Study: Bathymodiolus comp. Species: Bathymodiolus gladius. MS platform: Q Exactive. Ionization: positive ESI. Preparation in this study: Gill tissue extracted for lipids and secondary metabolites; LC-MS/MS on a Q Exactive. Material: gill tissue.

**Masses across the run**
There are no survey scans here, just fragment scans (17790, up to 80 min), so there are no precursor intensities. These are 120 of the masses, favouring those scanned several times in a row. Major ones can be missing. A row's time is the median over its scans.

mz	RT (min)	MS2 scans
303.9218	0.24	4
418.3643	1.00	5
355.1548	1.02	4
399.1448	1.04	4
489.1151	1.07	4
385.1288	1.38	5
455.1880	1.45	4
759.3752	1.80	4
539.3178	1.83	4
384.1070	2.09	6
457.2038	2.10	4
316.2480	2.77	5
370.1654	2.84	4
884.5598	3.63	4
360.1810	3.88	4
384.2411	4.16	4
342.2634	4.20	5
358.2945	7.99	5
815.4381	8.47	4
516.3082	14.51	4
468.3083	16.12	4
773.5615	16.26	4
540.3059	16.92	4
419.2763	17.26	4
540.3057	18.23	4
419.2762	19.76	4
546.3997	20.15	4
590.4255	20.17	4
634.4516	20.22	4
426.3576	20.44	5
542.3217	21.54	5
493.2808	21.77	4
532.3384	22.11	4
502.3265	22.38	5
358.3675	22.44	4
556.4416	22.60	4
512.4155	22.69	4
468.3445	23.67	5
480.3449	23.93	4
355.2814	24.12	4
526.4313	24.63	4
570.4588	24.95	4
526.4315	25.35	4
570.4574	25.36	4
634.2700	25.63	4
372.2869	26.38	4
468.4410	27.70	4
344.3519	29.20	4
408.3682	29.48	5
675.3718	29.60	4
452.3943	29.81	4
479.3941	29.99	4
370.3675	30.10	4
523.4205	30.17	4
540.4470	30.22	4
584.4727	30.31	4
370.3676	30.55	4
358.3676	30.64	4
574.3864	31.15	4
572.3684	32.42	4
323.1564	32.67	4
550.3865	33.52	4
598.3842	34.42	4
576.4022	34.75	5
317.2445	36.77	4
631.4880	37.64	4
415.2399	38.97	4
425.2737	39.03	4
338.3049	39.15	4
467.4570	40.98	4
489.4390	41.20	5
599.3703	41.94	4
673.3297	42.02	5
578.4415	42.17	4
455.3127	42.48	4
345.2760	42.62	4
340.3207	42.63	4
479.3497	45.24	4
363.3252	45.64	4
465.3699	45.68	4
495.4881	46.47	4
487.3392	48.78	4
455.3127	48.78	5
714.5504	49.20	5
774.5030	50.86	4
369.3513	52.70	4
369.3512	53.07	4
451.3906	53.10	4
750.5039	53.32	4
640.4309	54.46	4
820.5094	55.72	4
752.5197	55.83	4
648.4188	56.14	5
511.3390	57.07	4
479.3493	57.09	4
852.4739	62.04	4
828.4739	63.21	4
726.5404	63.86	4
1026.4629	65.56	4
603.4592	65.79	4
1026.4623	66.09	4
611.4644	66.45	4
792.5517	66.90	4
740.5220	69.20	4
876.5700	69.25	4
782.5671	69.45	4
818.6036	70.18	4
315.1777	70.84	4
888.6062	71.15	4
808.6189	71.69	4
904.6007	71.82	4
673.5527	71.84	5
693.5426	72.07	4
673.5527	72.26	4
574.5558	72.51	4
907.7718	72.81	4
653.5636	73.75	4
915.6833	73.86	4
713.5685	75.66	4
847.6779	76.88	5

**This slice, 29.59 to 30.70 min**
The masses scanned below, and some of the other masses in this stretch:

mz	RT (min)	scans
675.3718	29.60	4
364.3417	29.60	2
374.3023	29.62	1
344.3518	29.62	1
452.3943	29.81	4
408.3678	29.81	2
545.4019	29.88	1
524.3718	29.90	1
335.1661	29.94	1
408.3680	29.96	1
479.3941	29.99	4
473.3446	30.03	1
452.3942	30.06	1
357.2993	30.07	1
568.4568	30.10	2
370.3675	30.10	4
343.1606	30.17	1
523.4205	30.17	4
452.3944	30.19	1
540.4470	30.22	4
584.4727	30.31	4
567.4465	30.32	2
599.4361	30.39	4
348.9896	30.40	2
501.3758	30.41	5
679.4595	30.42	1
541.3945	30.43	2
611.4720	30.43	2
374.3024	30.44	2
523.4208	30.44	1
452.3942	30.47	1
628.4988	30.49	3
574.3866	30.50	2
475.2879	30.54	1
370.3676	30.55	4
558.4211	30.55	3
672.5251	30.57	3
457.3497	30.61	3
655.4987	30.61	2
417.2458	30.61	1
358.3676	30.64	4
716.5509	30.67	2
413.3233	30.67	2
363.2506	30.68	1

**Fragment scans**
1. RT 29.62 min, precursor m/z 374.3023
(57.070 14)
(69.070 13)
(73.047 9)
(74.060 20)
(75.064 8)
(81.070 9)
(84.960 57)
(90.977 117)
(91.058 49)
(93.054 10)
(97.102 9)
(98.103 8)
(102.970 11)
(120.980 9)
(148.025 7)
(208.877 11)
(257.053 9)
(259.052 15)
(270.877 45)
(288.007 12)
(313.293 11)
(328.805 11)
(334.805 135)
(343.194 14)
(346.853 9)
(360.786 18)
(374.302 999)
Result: By mass alone: 97.102 C7H13+, 93.054 C3H9O3+, 81.070 C6H9+, 74.060 C3H8NO+, 69.070 C5H9+, 57.070 C4H9+. Formula: undetermined. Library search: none.

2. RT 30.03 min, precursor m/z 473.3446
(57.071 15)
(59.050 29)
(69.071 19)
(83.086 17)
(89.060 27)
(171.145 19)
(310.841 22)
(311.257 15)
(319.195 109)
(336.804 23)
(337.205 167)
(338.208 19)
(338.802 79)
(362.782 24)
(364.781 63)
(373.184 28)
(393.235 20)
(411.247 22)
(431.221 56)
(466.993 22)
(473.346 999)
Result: By mass alone: 89.060 C4H9O2+, 83.086 C6H11+, 69.071 C5H9+. Commonly read as 89.060 (polyethylene glycol unit), though other structures fit. Formula: undetermined. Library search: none.

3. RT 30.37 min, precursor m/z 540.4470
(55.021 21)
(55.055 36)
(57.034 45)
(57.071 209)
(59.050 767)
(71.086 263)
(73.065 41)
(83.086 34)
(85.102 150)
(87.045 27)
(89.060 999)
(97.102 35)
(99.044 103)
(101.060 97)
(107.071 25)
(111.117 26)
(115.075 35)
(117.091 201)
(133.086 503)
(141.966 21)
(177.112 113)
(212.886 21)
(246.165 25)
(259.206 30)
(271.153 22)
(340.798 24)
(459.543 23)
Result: [M+NH4]+ of C28H58O8; a weak lead is CCCCCCCCCCCCCCOCCOCCOCCOCCOCCOCCOCCO or something close to it. Likely class: Organooxygen compounds.
Possible structures for C28H58O8 [M+NH4]+ (probability): CCCCCCCCCCCCCCOCCOCCOCCOCCOCCOCCOCCO (0.29); CCCCCCCCCCCCOCC(C)OCC(C)OCCOCCOCCOCCOCCO (0.17); CCCCCCCCCCCCCOCC(C)OCCOCCOCCOCCOCCOCCO (0.10); none of these (0.44)
Annotated peaks: 57.034 C3H5O+; 57.071 C4H9+; 59.050 C3H7O+; 71.086 C5H11+; 73.065 C4H9O+; 85.102 C6H13+; 99.044 C5H7O2+; 101.060 C5H9O2+; 117.091 C6H13O2+

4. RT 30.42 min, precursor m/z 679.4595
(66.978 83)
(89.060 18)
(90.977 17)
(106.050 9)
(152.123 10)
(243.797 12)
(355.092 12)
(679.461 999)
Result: Composition C33H68NaO12+; not identified further. Another ion of the same compound would help confirm this.

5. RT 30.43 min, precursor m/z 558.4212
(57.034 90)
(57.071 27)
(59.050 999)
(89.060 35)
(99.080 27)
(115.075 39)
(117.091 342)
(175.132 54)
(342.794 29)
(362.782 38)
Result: [M+NH4]+ of C27H56O10; best candidate, uncertain: PPG (9), CC(O)COC(C)COC(C)COC(C)COC(C)COC(C)COC(C)COC(C)COC(C)CO.
Possible structures for C27H56O10 [M+NH4]+ (probability): PPG (9), CC(O)COC(C)COC(C)COC(C)COC(C)COC(C)COC(C)COC(C)COC(C)CO (0.59); none of these (0.41)
Annotated peaks: 57.034 C3H5O+; 59.050 C3H7O+; 117.091 C6H13O2+; 175.132 C9H19O3+

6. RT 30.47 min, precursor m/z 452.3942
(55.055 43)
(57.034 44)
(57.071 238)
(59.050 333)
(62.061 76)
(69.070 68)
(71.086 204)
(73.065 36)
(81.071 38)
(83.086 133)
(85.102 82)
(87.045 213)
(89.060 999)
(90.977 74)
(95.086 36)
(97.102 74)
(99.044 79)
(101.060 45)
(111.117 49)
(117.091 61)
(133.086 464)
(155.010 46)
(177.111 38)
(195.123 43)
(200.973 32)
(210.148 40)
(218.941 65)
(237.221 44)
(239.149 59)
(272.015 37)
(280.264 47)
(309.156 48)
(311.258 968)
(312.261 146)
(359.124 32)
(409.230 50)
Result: C24H54NO6+; most likely C24H50O6 as [M+NH4]+. No structure assigned.
Possible structures for C24H50O6 [M+NH4]+ (probability): CCCCCCCCCCCCCCOCCOCCOCCOCCOCCO (0.43); none of these (0.57)
Annotated peaks: 55.055 C4H7+; 57.034 C3H5O+; 57.071 C4H9+; 59.050 C3H7O+; 69.070 C5H9+; 71.086 C5H11+; 83.086 C6H11+; 85.102 C6H13+; 87.045 C4H7O2+; 97.102 C7H13+; 99.044 C5H7O2+; 101.060 C5H9O2+; 111.117 C8H15+; 117.091 C6H13O2+; 195.123 C8H19O5+; 237.221 C16H29O+; 239.149 C10H23O6+

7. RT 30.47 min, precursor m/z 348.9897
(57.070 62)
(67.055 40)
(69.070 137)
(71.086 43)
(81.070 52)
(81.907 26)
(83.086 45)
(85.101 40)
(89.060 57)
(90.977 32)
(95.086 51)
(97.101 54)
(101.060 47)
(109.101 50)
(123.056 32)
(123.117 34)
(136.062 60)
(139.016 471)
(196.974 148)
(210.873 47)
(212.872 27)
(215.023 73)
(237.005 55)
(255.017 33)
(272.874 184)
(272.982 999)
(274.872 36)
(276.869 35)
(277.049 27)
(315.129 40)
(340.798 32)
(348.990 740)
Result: [M+Na]+ of C9H18Cl3O4P; probably Tris(1-chloro-2-propyl)phosphate, CC(CCl)OP(=O)(OC(C)CCl)OC(C)CCl or a near isomer.
Possible structures for C9H18Cl3O4P [M+Na]+ (probability): Tris(1-chloro-2-propyl)phosphate, CC(CCl)OP(=O)(OC(C)CCl)OC(C)CCl (0.46); Tris(3-chloropropyl) phosphate, O=P(OCCCCl)(OCCCCl)OCCCCl (0.09); Tris(2-chloropropyl) phosphate, CC(Cl)COP(=O)(OCC(C)Cl)OCC(C)Cl (0.06); bis(1-chloropropan-2-yl) 2-chloropropyl phosphate, CC(Cl)COP(=O)(OC(C)CCl)OC(C)CCl (0.05); none of these (0.34)
Annotated peaks: 57.070 C4H9+; 69.070 C5H9+; 71.086 C5H11+; 81.070 C6H9+; 83.086 C6H11+; 85.101 C6H13+; 95.086 C7H11+; 97.101 C7H13+; 109.101 C8H13+; 272.982 C6H13Cl2NaO4P+ (C3H5Cl lost); 348.990 C9H18Cl3NaO4P+ (precursor)

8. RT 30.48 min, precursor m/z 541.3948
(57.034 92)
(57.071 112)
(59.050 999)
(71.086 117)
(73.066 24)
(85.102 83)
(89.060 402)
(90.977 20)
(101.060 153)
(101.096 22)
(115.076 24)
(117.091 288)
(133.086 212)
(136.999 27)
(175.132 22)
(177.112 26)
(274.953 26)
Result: [M+H]+ of C27H56O10; probably PPG (9), CC(O)COC(C)COC(C)COC(C)COC(C)COC(C)COC(C)COC(C)COC(C)CO or a near isomer.
Possible structures for C27H56O10 [M+H]+ (probability): PPG (9), CC(O)COC(C)COC(C)COC(C)COC(C)COC(C)COC(C)COC(C)COC(C)CO (0.49); none of these (0.51)
Annotated peaks: 57.034 C3H5O+; 57.071 C4H9+; 59.050 C3H7O+; 71.086 C5H11+; 85.102 C6H13+; 89.060 C4H9O2+; 101.060 C5H9O2+; 117.091 C6H13O2+; 133.086 C6H13O3+

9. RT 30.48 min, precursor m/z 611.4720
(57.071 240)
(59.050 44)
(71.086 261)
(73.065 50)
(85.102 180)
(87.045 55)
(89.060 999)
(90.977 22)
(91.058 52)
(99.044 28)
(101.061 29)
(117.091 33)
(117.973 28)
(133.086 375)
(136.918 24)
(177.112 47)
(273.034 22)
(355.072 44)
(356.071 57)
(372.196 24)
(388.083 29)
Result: [M+H]+ of C32H66O10; a weak lead is CCCCCCCCCCCCCCOCCOCCOCCOCCOCCOCCOCCOCCOCCO or something close to it.
Annotated peaks: 57.071 C4H9+; 59.050 C3H7O+; 71.086 C5H11+; 73.065 C4H9O+; 85.102 C6H13+; 87.045 C4H7O2+; 89.060 C4H9O2+; 133.086 C6H13O3+; 177.112 C8H17O4+

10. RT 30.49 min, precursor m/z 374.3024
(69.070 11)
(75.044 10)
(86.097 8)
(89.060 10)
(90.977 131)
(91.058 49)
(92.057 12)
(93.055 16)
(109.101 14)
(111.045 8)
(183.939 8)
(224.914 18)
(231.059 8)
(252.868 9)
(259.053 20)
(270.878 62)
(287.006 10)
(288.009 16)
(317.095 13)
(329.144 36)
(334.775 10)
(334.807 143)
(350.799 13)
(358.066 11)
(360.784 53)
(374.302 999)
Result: By mass alone: 109.101 C8H13+, 93.055 C3H9O3+, 89.060 C4H9O2+, 86.097 C5H12N+, 75.044 C3H7O2+, 69.070 C5H9+. Formula: undetermined. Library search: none.

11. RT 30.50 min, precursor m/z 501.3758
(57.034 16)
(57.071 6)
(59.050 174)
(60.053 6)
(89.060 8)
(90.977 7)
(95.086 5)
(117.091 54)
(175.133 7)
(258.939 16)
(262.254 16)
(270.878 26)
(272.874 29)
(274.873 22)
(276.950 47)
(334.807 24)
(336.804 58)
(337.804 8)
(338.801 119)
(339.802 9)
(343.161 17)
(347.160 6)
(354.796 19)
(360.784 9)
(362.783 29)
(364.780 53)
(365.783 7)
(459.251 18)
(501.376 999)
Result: Best ion formula, uncertain: C26H54NaO7+. Another ion of the same compound would help confirm this.

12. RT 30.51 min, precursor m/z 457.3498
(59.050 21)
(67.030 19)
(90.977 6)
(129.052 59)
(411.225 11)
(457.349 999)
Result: [M+Na]+ of C24H50O6; a weak lead is CCCCCCCCCCCCCCOCCOCCOCCOCCOCCO or something close to it. Another ion of the same compound would help confirm this.
Annotated peaks: 59.050 C3H7O+; 129.052 C4H10NaO3+; 457.349 C24H50NaO6+ (precursor)

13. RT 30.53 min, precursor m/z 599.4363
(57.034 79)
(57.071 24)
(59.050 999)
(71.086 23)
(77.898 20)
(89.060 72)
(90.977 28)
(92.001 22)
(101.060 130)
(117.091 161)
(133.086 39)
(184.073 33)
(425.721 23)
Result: [M+H]+ of C30H62O11; a weak lead is CC(O)COC(C)COC(C)COC(C)COC(C)COCC(C)OCC(C)OCC(C)OCC(C)OCC(C)O or something close to it. Likely class: Organooxygen compounds.
Annotated peaks: 57.034 C3H5O+; 59.050 C3H7O+; 89.060 C4H9O2+; 101.060 C5H9O2+; 117.091 C6H13O2+

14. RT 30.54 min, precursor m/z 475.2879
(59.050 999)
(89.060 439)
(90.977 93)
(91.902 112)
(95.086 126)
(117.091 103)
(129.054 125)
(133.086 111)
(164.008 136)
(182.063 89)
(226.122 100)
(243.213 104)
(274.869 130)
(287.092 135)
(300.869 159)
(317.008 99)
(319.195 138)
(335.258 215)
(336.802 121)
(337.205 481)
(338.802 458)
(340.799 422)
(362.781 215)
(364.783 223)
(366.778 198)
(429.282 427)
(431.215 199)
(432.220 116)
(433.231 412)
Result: By mass alone: 133.086 C6H13O3+, 117.091 C6H13O2+, 95.086 C7H11+, 89.060 C4H9O2+. Commonly read as 89.060 (polyethylene glycol unit), though other structures fit. Formula: undetermined. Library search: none.

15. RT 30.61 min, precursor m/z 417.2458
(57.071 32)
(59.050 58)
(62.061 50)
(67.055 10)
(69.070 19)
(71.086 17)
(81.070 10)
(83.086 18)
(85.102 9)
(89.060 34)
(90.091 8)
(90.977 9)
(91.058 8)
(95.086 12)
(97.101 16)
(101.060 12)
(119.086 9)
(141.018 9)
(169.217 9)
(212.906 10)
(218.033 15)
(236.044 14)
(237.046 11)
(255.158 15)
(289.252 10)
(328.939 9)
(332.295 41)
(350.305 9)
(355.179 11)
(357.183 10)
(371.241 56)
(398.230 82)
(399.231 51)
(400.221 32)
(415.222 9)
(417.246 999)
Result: Losses from the precursor: NH3 to 400.221, CH2O2 to 371.241. By mass alone: 119.086 C9H11+, 101.060 C5H9O2+, 97.101 C7H13+, 95.086 C7H11+, 90.091 C4H12NO+, 89.060 C4H9O2+, 85.102 C6H13+, 83.086 C6H11+, 81.070 C6H9+, 71.086 C5H11+, 69.070 C5H9+, 67.055 C5H7+, 62.061 C2H8NO+, 57.071 C4H9+. Commonly read as 89.060 (polyethylene glycol unit), though other structures fit. Formula: undetermined. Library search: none.

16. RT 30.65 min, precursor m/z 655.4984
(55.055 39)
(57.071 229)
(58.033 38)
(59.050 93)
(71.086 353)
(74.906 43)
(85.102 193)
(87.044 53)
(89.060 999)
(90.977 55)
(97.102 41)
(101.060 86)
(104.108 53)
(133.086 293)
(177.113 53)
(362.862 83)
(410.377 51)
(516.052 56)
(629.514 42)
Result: [M+H]+ of C34H70O11; a weak lead is CCCCCCCCCCCCCCOCCOCCOCCOCCOCCOCCOCCOCCOCCOCCO or something close to it. Likely class: Organooxygen compounds.
Annotated peaks: 57.071 C4H9+; 59.050 C3H7O+; 71.086 C5H11+; 85.102 C6H13+; 87.044 C4H7O2+; 89.060 C4H9O2+; 97.102 C7H13+; 101.060 C5H9O2+; 133.086 C6H13O3+; 177.113 C8H17O4+

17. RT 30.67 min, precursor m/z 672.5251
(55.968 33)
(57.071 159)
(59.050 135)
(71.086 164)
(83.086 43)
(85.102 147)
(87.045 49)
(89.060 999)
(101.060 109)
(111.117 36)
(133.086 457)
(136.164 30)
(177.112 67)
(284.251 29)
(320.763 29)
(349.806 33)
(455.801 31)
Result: Appears at about the same time as scan 16, and together they fit one molecule, C34H70O11, as [M+H]+ there and [M+NH4]+ here. [M+NH4]+ of C34H70O11; a weak lead is CCCCCCCCCCCCCCOCCOCCOCCOCCOCCOCCOCCOCCOCCOCCO or something close to it.
Annotated peaks: 57.071 C4H9+; 59.050 C3H7O+; 71.086 C5H11+; 83.086 C6H11+; 85.102 C6H13+; 87.045 C4H7O2+; 89.060 C4H9O2+; 101.060 C5H9O2+; 133.086 C6H13O3+; 177.112 C8H17O4+

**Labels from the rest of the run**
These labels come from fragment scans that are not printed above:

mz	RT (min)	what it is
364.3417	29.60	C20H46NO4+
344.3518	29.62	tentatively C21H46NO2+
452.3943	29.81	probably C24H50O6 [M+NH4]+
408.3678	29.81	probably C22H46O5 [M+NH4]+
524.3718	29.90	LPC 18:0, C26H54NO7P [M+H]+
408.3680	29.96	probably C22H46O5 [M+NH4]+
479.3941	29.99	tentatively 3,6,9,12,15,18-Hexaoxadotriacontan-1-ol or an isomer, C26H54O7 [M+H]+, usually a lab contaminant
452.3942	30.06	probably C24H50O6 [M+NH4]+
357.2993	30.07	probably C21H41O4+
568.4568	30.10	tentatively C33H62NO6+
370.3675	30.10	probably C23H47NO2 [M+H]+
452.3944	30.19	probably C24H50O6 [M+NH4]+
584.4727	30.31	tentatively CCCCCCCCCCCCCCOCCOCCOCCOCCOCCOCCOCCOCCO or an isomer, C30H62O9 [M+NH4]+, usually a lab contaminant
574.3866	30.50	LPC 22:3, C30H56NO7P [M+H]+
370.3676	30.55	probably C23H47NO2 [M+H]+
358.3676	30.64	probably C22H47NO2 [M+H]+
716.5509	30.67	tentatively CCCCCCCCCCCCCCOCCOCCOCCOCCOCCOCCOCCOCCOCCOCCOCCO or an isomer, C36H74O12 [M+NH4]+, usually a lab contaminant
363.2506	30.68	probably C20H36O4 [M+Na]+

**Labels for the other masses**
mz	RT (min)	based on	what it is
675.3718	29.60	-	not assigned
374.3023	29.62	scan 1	not assigned
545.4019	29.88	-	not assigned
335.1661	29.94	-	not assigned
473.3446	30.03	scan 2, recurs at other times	not assigned (perhaps background, or a peak's tail)
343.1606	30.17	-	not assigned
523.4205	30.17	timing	probably [M+H]+ of the molecule that gives 540.4470 (tentatively CCCCCCCCCCCCCCOCCOCCOCCOCCOCCOCCOCCO or an isomer), usually a lab contaminant
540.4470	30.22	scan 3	tentatively CCCCCCCCCCCCCCOCCOCCOCCOCCOCCOCCOCCO or an isomer, C28H58O8 [M+NH4]+, usually a lab contaminant
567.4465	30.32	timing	probably [M+H]+ of the molecule that gives 584.4727 (tentatively CCCCCCCCCCCCCCOCCOCCOCCOCCOCCOCCOCCOCCO or an isomer), usually a lab contaminant
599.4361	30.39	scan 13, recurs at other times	tentatively CC(O)COC(C)COC(C)COC(C)COC(C)COCC(C)OCC(C)OCC(C)OCC(C)OCC(C)O or an isomer, C30H62O11 [M+H]+, usually a lab contaminant (perhaps background, or a peak's tail)
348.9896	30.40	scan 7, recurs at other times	likely Tris(1-chloro-2-propyl)phosphate or an isomer, C9H18Cl3O4P [M+Na]+, usually a lab contaminant (perhaps background, or a peak's tail)
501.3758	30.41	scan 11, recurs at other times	tentatively C26H54NaO7+ (perhaps background, or a peak's tail)
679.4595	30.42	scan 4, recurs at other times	probably C33H68NaO12+ (perhaps background, or a peak's tail)
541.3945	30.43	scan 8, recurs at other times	likely PPG (9) or an isomer, C27H56O10 [M+H]+, usually a lab contaminant (perhaps background, or a peak's tail)
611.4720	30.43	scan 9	tentatively CCCCCCCCCCCCCCOCCOCCOCCOCCOCCOCCOCCOCCOCCO or an isomer, C32H66O10 [M+H]+, usually a lab contaminant
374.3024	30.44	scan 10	not assigned
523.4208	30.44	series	likely an ethoxylated polymer, one of a series 44.026 Da apart in neutral mass
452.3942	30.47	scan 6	probably C24H50O6 [M+NH4]+
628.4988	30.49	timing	probably [M+NH4]+ of the molecule that gives 611.4720 (tentatively CCCCCCCCCCCCCCOCCOCCOCCOCCOCCOCCOCCOCCOCCO or an isomer), usually a lab contaminant
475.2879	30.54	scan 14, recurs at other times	not assigned (perhaps background, or a peak's tail)
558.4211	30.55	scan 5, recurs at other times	tentatively PPG (9), C27H56O10 [M+NH4]+, usually a lab contaminant (perhaps background, or a peak's tail)
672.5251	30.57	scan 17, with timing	probably [M+NH4]+ of the molecule that gives 655.4987 (C34H70O11), usually a lab contaminant
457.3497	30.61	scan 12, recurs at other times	tentatively CCCCCCCCCCCCCCOCCOCCOCCOCCOCCO or an isomer, C24H50O6 [M+Na]+, usually a lab contaminant (perhaps background, or a peak's tail)
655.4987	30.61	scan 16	tentatively CCCCCCCCCCCCCCOCCOCCOCCOCCOCCOCCOCCOCCOCCOCCO or an isomer, C34H70O11 [M+H]+, usually a lab contaminant
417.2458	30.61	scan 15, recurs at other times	not assigned (perhaps background, or a peak's tail)
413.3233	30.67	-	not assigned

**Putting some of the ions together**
- At 30.22 min, 2 masses probably come from one molecule, tentatively CCCCCCCCCCCCCCOCCOCCOCCOCCOCCOCCOCCO or an isomer (C28H58O8), usually a lab contaminant: 540.4470 [M+NH4]+ and 523.4205 [M+H]+.
- At 30.31 min, 2 masses probably come from one molecule, tentatively CCCCCCCCCCCCCCOCCOCCOCCOCCOCCOCCOCCOCCO or an isomer (C30H62O9), usually a lab contaminant: 584.4727 [M+NH4]+ and 567.4465 [M+H]+.
- At 30.43 min, 2 masses probably come from one molecule, tentatively CCCCCCCCCCCCCCOCCOCCOCCOCCOCCOCCOCCOCCOCCO or an isomer (C32H66O10), usually a lab contaminant: 611.4720 [M+H]+ and 628.4988 [M+NH4]+.
- At 30.61 min, 2 masses probably come from one molecule, tentatively CCCCCCCCCCCCCCOCCOCCOCCOCCOCCOCCOCCOCCOCCOCCO or an isomer (C34H70O11), usually a lab contaminant: 655.4987 [M+H]+ and 672.5251 [M+NH4]+.